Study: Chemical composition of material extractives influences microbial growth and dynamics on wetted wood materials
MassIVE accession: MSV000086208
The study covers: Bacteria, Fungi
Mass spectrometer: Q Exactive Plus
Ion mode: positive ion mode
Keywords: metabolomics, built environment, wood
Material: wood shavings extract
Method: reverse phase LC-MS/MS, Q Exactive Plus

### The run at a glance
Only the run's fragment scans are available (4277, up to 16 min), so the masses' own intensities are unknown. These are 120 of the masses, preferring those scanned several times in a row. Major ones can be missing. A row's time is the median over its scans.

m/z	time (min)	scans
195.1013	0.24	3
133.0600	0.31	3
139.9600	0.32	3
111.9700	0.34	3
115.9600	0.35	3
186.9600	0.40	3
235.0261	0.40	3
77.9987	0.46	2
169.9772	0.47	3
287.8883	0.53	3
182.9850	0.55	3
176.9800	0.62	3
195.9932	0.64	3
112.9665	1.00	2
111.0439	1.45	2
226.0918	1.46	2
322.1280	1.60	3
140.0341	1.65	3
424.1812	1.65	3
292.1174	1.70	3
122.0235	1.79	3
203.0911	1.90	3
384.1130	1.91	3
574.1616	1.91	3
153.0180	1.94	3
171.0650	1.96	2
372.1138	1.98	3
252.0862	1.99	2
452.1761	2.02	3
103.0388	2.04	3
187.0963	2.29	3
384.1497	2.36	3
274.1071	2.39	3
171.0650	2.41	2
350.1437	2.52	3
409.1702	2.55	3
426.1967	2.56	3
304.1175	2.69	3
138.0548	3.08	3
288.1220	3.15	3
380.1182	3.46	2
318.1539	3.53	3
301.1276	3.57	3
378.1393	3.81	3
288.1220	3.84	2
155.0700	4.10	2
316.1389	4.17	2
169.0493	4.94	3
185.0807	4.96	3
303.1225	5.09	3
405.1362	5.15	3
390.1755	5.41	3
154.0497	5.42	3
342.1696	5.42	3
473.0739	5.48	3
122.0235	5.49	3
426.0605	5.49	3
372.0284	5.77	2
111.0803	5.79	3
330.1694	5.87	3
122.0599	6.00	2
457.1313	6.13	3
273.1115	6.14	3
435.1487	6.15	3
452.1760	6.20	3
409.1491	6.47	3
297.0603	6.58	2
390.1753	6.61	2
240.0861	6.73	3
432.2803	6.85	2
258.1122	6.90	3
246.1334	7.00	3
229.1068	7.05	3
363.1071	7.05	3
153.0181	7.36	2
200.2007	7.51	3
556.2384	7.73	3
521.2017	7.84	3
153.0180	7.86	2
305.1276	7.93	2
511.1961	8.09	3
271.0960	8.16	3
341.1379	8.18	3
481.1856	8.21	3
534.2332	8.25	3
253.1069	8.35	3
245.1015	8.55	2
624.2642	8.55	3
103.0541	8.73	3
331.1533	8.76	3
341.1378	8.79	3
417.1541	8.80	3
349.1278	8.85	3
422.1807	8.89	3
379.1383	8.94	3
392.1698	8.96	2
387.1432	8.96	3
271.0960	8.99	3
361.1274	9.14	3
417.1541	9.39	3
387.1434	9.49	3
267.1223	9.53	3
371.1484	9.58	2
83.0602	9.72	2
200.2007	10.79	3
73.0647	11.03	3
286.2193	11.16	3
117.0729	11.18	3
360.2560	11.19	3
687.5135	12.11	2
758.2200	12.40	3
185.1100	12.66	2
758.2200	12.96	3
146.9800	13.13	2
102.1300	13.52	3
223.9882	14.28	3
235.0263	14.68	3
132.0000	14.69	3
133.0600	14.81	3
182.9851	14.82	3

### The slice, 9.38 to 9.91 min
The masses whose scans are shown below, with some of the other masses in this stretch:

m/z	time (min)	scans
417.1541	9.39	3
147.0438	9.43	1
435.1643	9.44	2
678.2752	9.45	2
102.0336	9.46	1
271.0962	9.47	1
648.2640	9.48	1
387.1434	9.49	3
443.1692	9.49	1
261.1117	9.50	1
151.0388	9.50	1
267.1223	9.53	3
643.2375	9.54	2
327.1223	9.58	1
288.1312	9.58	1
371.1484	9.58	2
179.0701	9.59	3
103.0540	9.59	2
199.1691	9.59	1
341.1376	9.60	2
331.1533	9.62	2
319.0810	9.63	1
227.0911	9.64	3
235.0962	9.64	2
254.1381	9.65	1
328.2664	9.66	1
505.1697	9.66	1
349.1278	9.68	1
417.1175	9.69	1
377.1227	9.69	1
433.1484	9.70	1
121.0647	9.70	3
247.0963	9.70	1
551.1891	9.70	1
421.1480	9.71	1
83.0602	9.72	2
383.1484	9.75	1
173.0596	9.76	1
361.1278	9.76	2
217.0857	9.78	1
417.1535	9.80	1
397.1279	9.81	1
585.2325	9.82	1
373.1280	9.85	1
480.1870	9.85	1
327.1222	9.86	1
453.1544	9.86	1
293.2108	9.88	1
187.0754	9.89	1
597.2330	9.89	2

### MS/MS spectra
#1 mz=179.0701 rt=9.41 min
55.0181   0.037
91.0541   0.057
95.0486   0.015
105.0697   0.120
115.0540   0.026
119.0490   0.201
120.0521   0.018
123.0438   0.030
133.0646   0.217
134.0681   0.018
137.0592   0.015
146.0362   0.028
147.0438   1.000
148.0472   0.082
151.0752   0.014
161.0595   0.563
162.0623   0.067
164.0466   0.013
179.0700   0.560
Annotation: Putatively Coniferyl aldehyde (C10H10O3, [M+H]+): COc1cc(C=CC=O)ccc1O.
Peaks: 55.0181: C3H3O+; 91.0541: C7H7+ benzyl/tropylium; 95.0486: C6H7O+ loss of C4H4O2; 105.0697: C8H9+ loss of C2H2O3; 115.0540: C9H7+ loss of CH2O2 + H2O; 119.0490: C8H7O+ loss of C2H4O2; 123.0438: C7H7O2+ loss of C3H4O; 133.0646: C9H9O+ loss of CH2O2; 137.0592: C8H9O2+ loss of C2H2O; 147.0438: C9H7O2+ coumaroyl acylium; 151.0752: C9H11O2+ loss of CO; 161.0595: C10H9O2+ loss of H2O; 179.0700: C10H11O3+ (precursor)

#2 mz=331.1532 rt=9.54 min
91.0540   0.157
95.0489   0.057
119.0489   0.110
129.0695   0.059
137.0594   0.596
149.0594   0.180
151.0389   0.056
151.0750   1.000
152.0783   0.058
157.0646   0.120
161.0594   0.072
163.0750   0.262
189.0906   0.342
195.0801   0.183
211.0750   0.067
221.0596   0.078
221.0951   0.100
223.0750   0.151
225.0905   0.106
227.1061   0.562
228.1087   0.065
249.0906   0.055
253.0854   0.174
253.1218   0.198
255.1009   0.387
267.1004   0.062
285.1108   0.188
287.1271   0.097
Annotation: C19H23O5+; most likely C19H22O5 as [M+H]+. No structure assigned. (p = 0.95).
Peaks: 91.0540: C7H7+; 95.0489: C6H7O+; 119.0489: C8H7O+; 129.0695: C10H9+; 137.0594: C8H9O2+; 149.0594: C9H9O2+; 151.0389: C8H7O3+; 151.0750: C9H11O2+; 157.0646: C11H9O+; 161.0594: C10H9O2+; 163.0750: C10H11O2+; 189.0906: C12H13O2+; 195.0801: C14H11O+; 211.0750: C14H11O2+; 221.0951: C16H13O+; 225.0905: C15H13O2+; 227.1061: C15H15O2+; 249.0906: C17H13O2+; 253.0854: C16H13O3+; 253.1218: C17H17O2+ loss of C2H6O3; 255.1009: C16H15O3+ loss of C3H8O2; 267.1004: C17H15O3+; 285.1108: C17H17O4+ loss of C2H6O; 287.1271: C17H19O4+ loss of C2H4O

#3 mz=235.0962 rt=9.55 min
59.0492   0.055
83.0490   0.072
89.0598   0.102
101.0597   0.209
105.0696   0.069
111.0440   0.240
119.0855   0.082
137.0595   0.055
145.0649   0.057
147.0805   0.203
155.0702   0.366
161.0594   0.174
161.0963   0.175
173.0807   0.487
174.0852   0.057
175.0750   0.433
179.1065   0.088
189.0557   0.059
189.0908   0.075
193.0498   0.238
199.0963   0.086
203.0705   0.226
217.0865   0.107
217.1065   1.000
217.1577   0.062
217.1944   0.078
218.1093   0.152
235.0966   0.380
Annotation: C13H15O4+; most likely C13H14O4 as [M+H]+. No structure assigned. (p = 0.76).
Peaks: 59.0492: C3H7O+; 83.0490: C5H7O+; 89.0598: C4H9O2+; 101.0597: C5H9O2+; 105.0696: C8H9+; 111.0440: C6H7O2+; 119.0855: C9H11+; 137.0595: C8H9O2+ loss of C5H6O2; 145.0649: C10H9O+ loss of C3H6O3; 147.0805: C10H11O+ loss of C3H4O3; 155.0702: C8H11O3+ loss of C5H4O; 161.0594: C10H9O2+ loss of C3H6O2; 161.0963: C11H13O+ loss of C2H2O3; 175.0750: C11H11O2+ loss of C2H4O2; 179.1065: C11H15O2+ loss of C2O2; 189.0908: C12H13O2+ loss of CH2O2; 193.0498: C10H9O4+ loss of C3H6; 203.0705: C12H11O3+ loss of CH4O; 217.0865: C13H13O3+ loss of H2O; 235.0966: C13H15O4+ (precursor)

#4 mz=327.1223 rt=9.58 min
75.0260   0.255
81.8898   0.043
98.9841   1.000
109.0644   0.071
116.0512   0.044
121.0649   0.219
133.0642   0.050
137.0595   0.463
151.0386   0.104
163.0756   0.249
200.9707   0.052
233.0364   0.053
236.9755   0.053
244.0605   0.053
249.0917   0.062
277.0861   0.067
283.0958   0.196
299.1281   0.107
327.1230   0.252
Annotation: C19H19O5+; most likely C19H18O5 as [M+H]+. No structure assigned. This scan alone may not settle the call. (p = 0.73).
Peaks: 109.0644: C7H9O+; 121.0649: C8H9O+; 133.0642: C9H9O+; 137.0595: C8H9O2+; 151.0386: C8H7O3+; 163.0756: C10H11O2+; 277.0861: C18H13O3+; 283.0958: C17H15O4+ loss of C2H4O; 299.1281: C18H19O4+ loss of CO; 327.1230: C19H19O5+ (precursor)

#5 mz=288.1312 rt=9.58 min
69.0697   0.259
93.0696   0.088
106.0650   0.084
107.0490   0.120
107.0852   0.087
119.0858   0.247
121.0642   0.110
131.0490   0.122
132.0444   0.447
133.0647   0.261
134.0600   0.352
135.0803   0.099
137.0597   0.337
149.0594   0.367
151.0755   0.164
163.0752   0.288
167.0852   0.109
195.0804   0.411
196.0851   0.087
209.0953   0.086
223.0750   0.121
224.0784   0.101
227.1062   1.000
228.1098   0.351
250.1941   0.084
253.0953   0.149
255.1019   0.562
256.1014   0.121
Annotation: Small ions: 151.0755 C9H11O2+, 137.0597 C8H9O2+, 135.0803 C9H11O+, 119.0858 C9H11+, 107.0852 C8H11+, 107.0490 C7H7O+, 106.0650 C7H8N+, 93.0696 C7H9+, 69.0697 C5H9+.

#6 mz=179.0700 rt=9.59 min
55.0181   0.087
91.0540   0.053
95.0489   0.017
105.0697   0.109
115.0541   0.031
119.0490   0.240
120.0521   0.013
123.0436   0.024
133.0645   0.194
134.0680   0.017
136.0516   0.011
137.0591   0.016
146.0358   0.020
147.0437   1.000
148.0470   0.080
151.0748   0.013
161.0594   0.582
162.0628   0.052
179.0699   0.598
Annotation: [M+H]+ of Coniferyl aldehyde (C10H10O3); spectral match. COc1cc(C=CC=O)ccc1O. Belongs to Benzenoids / Phenols.
Peaks: 55.0181: C3H3O+; 91.0540: C7H7+ benzyl/tropylium; 95.0489: C6H7O+ loss of C4H4O2; 105.0697: C8H9+ loss of C2H2O3; 115.0541: C9H7+ loss of CH2O2 + H2O; 119.0490: C8H7O+ loss of C2H4O2; 123.0436: C7H7O2+ loss of C3H4O; 133.0645: C9H9O+ loss of CH2O2; 137.0591: C8H9O2+ loss of C2H2O; 147.0437: C9H7O2+ coumaroyl acylium; 151.0748: C9H11O2+ loss of CO; 161.0594: C10H9O2+ loss of H2O; 179.0699: C10H11O3+ (precursor)

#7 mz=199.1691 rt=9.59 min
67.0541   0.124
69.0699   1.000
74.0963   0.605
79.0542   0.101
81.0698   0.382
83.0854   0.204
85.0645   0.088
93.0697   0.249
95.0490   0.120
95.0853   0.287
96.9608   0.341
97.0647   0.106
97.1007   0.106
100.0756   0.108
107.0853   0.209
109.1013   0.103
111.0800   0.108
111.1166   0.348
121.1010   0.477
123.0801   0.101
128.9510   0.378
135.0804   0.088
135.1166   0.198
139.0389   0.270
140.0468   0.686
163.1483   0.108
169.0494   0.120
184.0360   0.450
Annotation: Composition C12H23O2+; not identified further. (p = 1.00).
Peaks: 67.0541: C5H7+; 69.0699: C5H9+; 79.0542: C6H7+; 81.0698: C6H9+; 83.0854: C6H11+; 85.0645: C5H9O+; 93.0697: C7H9+; 95.0490: C6H7O+; 95.0853: C7H11+; 97.0647: C6H9O+; 97.1007: C7H13+; 107.0853: C8H11+; 109.1013: C8H13+ loss of C4H10O2; 111.0800: C7H11O+ loss of C5H12O; 111.1166: C8H15+ loss of C4H8O2; 121.1010: C9H13+; 135.1166: C10H15+; 163.1483: C12H19+ loss of 2 H2O

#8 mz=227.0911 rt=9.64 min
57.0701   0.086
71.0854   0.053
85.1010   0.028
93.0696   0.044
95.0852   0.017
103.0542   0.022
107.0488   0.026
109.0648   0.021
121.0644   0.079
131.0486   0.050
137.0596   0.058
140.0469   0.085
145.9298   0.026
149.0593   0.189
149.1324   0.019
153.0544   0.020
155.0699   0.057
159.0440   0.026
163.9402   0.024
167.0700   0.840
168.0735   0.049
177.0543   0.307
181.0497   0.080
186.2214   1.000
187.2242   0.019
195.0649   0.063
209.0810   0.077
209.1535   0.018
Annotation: C11H15O5+; most likely C11H14O5 as [M+H]+. No structure assigned. (p = 0.97).
Peaks: 57.0701: C4H9+; 71.0854: C5H11+; 93.0696: C7H9+; 121.0644: C8H9O+; 131.0486: C9H7O+; 137.0596: C8H9O2+ loss of C3H6O3; 149.0593: C9H9O2+ loss of C2H6O3; 155.0699: C8H11O3+ loss of C3H4O2; 167.0700: C9H11O3+ loss of C2H4O2; 177.0543: C10H9O3+; 181.0497: C9H9O4+ loss of C2H6O; 195.0649: C10H11O4+ loss of CH4O; 209.0810: C11H13O4+ loss of H2O

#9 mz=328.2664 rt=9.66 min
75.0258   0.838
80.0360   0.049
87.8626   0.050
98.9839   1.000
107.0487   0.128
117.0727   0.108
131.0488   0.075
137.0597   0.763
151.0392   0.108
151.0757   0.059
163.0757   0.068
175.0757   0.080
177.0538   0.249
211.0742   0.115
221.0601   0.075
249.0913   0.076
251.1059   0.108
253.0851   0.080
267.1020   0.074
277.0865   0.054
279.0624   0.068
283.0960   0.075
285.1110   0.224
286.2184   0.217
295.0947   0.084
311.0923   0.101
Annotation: Neutral losses: C3H6 to 286.2184. Small ions: 107.0487 C7H7O+.

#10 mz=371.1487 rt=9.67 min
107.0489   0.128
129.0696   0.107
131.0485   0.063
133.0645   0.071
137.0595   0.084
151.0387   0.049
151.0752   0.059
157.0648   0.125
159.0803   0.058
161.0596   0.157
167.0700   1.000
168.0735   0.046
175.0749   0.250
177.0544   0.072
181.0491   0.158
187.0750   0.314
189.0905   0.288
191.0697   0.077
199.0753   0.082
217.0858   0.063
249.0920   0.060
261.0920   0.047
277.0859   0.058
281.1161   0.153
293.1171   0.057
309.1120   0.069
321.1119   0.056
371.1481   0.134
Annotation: Best ion formula, uncertain: C21H23O6+. (p = 0.88).
Peaks: 107.0489: C7H7O+; 129.0696: C10H9+; 131.0485: C9H7O+; 133.0645: C9H9O+; 137.0595: C8H9O2+; 151.0387: C8H7O3+; 151.0752: C9H11O2+; 157.0648: C11H9O+; 159.0803: C11H11O+; 161.0596: C10H9O2+; 167.0700: C9H11O3+; 175.0749: C11H11O2+; 177.0544: C10H9O3+; 181.0491: C9H9O4+; 187.0750: C12H11O2+; 189.0905: C12H13O2+; 191.0697: C11H11O3+; 199.0753: C13H11O2+; 217.0858: C13H13O3+; 277.0859: C18H13O3+; 281.1161: C18H17O3+ loss of C3H6O3; 293.1171: C19H17O3+ loss of C2H6O3; 309.1120: C19H17O4+ loss of C2H6O2; 321.1119: C20H17O4+; 371.1481: C21H23O6+ (precursor)

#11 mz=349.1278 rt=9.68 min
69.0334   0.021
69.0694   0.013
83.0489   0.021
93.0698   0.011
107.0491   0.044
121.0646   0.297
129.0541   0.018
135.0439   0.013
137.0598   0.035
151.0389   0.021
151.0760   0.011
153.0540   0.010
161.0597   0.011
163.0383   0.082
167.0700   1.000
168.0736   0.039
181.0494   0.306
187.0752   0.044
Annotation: Composition C18H21O7+; not identified further. (p = 1.00).
Peaks: 107.0491: C7H7O+; 121.0646: C8H9O+; 163.0383: C9H7O3+; 167.0700: C9H11O3+; 181.0494: C9H9O4+; 187.0752: C12H11O2+

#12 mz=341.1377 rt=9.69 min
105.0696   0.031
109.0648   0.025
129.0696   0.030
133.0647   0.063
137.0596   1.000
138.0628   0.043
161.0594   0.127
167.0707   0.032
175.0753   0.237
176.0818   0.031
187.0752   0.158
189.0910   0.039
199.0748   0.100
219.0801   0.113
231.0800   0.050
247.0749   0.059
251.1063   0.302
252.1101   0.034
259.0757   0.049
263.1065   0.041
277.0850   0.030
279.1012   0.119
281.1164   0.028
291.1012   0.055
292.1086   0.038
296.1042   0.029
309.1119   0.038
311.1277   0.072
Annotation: Composition C20H21O5+; not identified further. (p = 1.00).
Peaks: 133.0647: C9H9O+; 137.0596: C8H9O2+; 161.0594: C10H9O2+; 175.0753: C11H11O2+; 187.0752: C12H11O2+; 199.0748: C13H11O2+; 219.0801: C16H11O+; 231.0800: C17H11O+; 247.0749: C17H11O2+; 251.1063: C17H15O2+ loss of C3H6O3; 259.0757: C18H11O2+; 263.1065: C18H15O2+ loss of C2H6O3; 279.1012: C18H15O3+ loss of C2H6O2; 291.1012: C19H15O3+; 311.1277: C19H19O4+ loss of CH2O

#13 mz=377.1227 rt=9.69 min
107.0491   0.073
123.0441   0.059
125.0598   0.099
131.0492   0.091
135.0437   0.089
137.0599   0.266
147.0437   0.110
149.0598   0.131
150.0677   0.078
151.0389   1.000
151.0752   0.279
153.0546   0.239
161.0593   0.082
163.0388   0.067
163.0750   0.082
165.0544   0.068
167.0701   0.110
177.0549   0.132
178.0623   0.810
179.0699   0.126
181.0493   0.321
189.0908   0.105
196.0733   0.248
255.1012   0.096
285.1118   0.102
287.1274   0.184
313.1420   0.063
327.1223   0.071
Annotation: C19H21O8+; most likely C19H20O8 as [M+H]+. No structure assigned. (p = 0.85).
Peaks: 107.0491: C7H7O+; 123.0441: C7H7O2+; 125.0598: C7H9O2+; 131.0492: C9H7O+; 135.0437: C8H7O2+; 137.0599: C8H9O2+; 147.0437: C9H7O2+; 149.0598: C9H9O2+; 151.0389: C8H7O3+; 151.0752: C9H11O2+; 153.0546: C8H9O3+; 161.0593: C10H9O2+; 163.0388: C9H7O3+; 163.0750: C10H11O2+; 165.0544: C9H9O3+; 167.0701: C9H11O3+; 177.0549: C10H9O3+; 178.0623: C10H10O3+•; 179.0699: C10H11O3+; 181.0493: C9H9O4+; 189.0908: C12H13O2+; 196.0733: C10H12O4+•; 255.1012: C16H15O3+; 285.1118: C17H17O4+ loss of C2H4O4; 287.1274: C17H19O4+ loss of C2H2O4

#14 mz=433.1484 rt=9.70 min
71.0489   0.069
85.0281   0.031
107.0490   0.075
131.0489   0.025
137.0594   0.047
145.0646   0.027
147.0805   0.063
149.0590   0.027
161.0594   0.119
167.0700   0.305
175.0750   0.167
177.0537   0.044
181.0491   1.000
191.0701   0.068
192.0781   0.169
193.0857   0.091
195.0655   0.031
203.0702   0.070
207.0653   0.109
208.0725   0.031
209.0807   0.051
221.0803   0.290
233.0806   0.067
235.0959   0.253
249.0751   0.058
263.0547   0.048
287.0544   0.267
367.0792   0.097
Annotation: C22H25O9+; most likely C22H24O9 as [M+H]+. No structure assigned. (p = 0.84).
Peaks: 71.0489: C4H7O+; 107.0490: C7H7O+; 137.0594: C8H9O2+; 147.0805: C10H11O+; 161.0594: C10H9O2+; 167.0700: C9H11O3+; 175.0750: C11H11O2+; 177.0537: C10H9O3+; 181.0491: C9H9O4+; 191.0701: C11H11O3+; 192.0781: C11H12O3+•; 193.0857: C11H13O3+; 203.0702: C12H11O3+; 207.0653: C11H11O4+; 209.0807: C11H13O4+; 221.0803: C12H13O4+; 233.0806: C13H13O4+; 235.0959: C13H15O4+; 249.0751: C13H13O5+; 263.0547: C13H11O6+; 287.0544: C15H11O6+

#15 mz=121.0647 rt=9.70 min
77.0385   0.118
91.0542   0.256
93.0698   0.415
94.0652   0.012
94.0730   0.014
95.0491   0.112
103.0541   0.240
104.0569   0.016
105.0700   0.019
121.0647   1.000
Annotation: Composition C8H9O+; not identified further. Possibly formed in the source. (p = 1.00).
Peaks: 77.0385: C6H5+ loss of C2H4O; 91.0542: C7H7+ loss of CH2O; 93.0698: C7H9+ loss of CO; 95.0491: C6H7O+ loss of C2H2; 103.0541: C8H7+ loss of H2O; 121.0647: C8H9O+ (precursor)

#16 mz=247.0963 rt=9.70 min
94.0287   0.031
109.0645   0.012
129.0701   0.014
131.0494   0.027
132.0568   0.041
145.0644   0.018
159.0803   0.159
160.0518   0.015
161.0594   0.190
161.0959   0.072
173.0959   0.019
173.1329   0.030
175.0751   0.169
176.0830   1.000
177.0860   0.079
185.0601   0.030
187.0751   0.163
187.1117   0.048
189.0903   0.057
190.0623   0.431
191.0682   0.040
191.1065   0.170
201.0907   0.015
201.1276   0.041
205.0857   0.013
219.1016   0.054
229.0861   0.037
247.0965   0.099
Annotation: Composition C14H15O4+; not identified further. (p = 0.99).
Peaks: 159.0803: C11H11O+ loss of C3H4O3; 161.0594: C10H9O2+ loss of C4H6O2; 161.0959: C11H13O+ loss of C3H2O3; 175.0751: C11H11O2+ loss of C3H4O2; 176.0830: C11H12O2+•; 187.0751: C12H11O2+ loss of C2H4O2; 189.0903: C12H13O2+ loss of C2H2O2; 190.0623: C11H10O3+•; 191.1065: C12H15O2+ loss of C2O2; 219.1016: C13H15O3+ loss of CO; 247.0965: C14H15O4+ (precursor)

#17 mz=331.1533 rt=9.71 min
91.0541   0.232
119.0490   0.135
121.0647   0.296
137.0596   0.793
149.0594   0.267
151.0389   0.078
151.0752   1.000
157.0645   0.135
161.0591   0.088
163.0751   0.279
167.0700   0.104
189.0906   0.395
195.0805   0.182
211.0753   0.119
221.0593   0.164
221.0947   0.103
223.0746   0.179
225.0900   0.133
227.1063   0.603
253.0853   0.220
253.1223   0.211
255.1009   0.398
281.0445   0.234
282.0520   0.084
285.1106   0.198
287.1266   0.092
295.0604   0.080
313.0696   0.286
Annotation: C19H23O5+; most likely C19H22O5 as [M+H]+. No structure assigned. (p = 0.92).
Peaks: 91.0541: C7H7+; 119.0490: C8H7O+; 121.0647: C8H9O+; 137.0596: C8H9O2+; 149.0594: C9H9O2+; 151.0389: C8H7O3+; 151.0752: C9H11O2+; 157.0645: C11H9O+; 161.0591: C10H9O2+; 163.0751: C10H11O2+; 167.0700: C9H11O3+; 189.0906: C12H13O2+; 195.0805: C14H11O+; 211.0753: C14H11O2+; 225.0900: C15H13O2+; 227.1063: C15H15O2+; 253.0853: C16H13O3+; 253.1223: C17H17O2+ loss of C2H6O3; 255.1009: C16H15O3+ loss of C3H8O2; 287.1266: C17H19O4+ loss of C2H4O

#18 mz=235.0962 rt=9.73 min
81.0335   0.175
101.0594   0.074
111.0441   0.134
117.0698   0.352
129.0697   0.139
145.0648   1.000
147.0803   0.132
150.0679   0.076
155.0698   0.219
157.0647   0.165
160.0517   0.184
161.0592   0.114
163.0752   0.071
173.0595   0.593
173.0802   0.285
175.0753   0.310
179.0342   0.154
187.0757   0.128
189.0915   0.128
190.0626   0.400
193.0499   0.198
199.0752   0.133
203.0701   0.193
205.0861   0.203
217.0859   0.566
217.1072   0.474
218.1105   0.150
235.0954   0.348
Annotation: Composition C13H15O4+; not identified further. (p = 1.00).
Peaks: 81.0335: C5H5O+; 101.0594: C5H9O2+; 111.0441: C6H7O2+; 117.0698: C9H9+; 129.0697: C10H9+; 145.0648: C10H9O+ loss of C3H6O3; 147.0803: C10H11O+ loss of C3H4O3; 155.0698: C8H11O3+ loss of C5H4O; 157.0647: C11H9O+ loss of C2H6O3; 160.0517: C10H8O2+•; 161.0592: C10H9O2+ loss of C3H6O2; 163.0752: C10H11O2+ loss of C3H4O2; 173.0595: C11H9O2+ loss of C2H6O2; 175.0753: C11H11O2+ loss of C2H4O2; 179.0342: C9H7O4+ loss of C4H8; 187.0757: C12H11O2+ loss of CH4O2; 189.0915: C12H13O2+ loss of CH2O2; 190.0626: C11H10O3+•; 193.0499: C10H9O4+ loss of C3H6; 199.0752: C13H11O2+ loss of 2 H2O; 203.0701: C12H11O3+ loss of CH4O; 205.0861: C12H13O3+ loss of CH2O; 217.0859: C13H13O3+ loss of H2O; 235.0954: C13H15O4+ (precursor)

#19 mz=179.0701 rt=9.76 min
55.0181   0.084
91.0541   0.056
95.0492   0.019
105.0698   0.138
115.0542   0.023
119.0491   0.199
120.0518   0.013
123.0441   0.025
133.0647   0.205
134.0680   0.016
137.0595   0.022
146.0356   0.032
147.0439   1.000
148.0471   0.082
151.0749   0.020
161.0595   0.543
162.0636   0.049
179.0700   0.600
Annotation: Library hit: Coniferyl aldehyde; C10H10O3; [M+H]+; COc1cc(C=CC=O)ccc1O.
Peaks: 55.0181: C3H3O+; 91.0541: C7H7+ benzyl/tropylium; 95.0492: C6H7O+ loss of C4H4O2; 105.0698: C8H9+ loss of C2H2O3; 115.0542: C9H7+ loss of CH2O2 + H2O; 119.0491: C8H7O+ loss of C2H4O2; 123.0441: C7H7O2+ loss of C3H4O; 133.0647: C9H9O+ loss of CH2O2; 137.0595: C8H9O2+ loss of C2H2O; 147.0439: C9H7O2+ coumaroyl acylium; 151.0749: C9H11O2+ loss of CO; 161.0595: C10H9O2+ loss of H2O; 179.0700: C10H11O3+ (precursor)

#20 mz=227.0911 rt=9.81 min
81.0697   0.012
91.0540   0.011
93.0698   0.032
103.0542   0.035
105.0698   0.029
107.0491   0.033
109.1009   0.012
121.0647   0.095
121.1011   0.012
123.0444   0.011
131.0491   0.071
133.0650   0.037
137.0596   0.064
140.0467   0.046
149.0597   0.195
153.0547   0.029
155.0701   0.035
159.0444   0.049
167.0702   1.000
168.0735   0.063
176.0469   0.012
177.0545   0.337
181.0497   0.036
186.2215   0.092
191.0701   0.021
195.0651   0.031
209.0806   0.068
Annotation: C11H15O5+; most likely C11H14O5 as [M+H]+. No structure assigned. (p = 0.98).
Peaks: 121.0647: C8H9O+; 131.0491: C9H7O+; 137.0596: C8H9O2+ loss of C3H6O3; 149.0597: C9H9O2+ loss of C2H6O3; 159.0444: C10H7O2+; 167.0702: C9H11O3+ loss of C2H4O2; 177.0545: C10H9O3+; 209.0806: C11H13O4+ loss of H2O

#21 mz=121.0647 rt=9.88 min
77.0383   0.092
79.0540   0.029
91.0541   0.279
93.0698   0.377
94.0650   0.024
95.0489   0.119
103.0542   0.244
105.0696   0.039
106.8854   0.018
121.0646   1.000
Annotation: Composition C8H9O+; not identified further. Possibly formed in the source. (p = 1.00).
Peaks: 77.0383: C6H5+ loss of C2H4O; 79.0540: C6H7+ loss of C2H2O; 91.0541: C7H7+ loss of CH2O; 93.0698: C7H9+ loss of CO; 95.0489: C6H7O+ loss of C2H2; 103.0542: C8H7+ loss of H2O; 121.0646: C8H9O+ (precursor)

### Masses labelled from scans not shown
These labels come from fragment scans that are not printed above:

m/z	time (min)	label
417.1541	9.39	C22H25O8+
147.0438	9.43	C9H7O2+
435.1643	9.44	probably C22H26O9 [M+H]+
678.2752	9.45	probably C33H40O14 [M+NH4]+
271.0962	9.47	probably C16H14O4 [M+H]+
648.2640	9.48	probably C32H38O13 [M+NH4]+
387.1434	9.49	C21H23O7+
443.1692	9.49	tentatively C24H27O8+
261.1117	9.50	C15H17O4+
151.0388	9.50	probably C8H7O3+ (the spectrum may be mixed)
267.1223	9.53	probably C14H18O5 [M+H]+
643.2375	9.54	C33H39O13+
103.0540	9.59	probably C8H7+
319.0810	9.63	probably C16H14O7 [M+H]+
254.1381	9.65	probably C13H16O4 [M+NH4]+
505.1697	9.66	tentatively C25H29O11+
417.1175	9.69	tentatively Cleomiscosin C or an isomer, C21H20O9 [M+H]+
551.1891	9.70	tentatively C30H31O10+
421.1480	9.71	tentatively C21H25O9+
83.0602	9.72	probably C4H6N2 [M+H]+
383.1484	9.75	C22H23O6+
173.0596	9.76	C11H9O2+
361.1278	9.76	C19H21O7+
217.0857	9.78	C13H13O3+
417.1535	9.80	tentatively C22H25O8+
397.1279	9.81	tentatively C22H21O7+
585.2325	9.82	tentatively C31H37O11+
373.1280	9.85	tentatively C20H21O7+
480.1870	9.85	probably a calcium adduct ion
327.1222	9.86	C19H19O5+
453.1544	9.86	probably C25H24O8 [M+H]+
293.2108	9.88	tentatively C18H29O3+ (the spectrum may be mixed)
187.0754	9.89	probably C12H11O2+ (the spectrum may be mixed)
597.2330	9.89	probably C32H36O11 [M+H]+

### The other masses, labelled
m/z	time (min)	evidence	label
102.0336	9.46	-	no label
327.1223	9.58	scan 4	probably C19H18O5 [M+H]+
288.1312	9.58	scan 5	no label
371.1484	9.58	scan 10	tentatively C21H23O6+
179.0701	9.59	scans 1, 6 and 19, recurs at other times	putatively Coniferyl aldehyde, C10H10O3 [M+H]+ (perhaps background, or a peak's tail)
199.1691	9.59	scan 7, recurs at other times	C12H23O2+ (perhaps background, or a peak's tail)
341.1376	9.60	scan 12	C20H21O5+
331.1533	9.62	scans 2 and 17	probably C19H22O5 [M+H]+
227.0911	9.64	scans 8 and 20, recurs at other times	probably C11H14O5 [M+H]+ (perhaps background, or a peak's tail)
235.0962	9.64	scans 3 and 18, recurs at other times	probably C13H14O4 [M+H]+ (perhaps background, or a peak's tail)
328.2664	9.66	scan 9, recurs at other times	no label (perhaps background, or a peak's tail)
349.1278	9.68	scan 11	C18H21O7+
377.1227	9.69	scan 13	probably C19H20O8 [M+H]+
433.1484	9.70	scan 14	probably C22H24O9 [M+H]+
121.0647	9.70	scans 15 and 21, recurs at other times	C8H9O+ (perhaps background, or a peak's tail)
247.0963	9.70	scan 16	C14H15O4+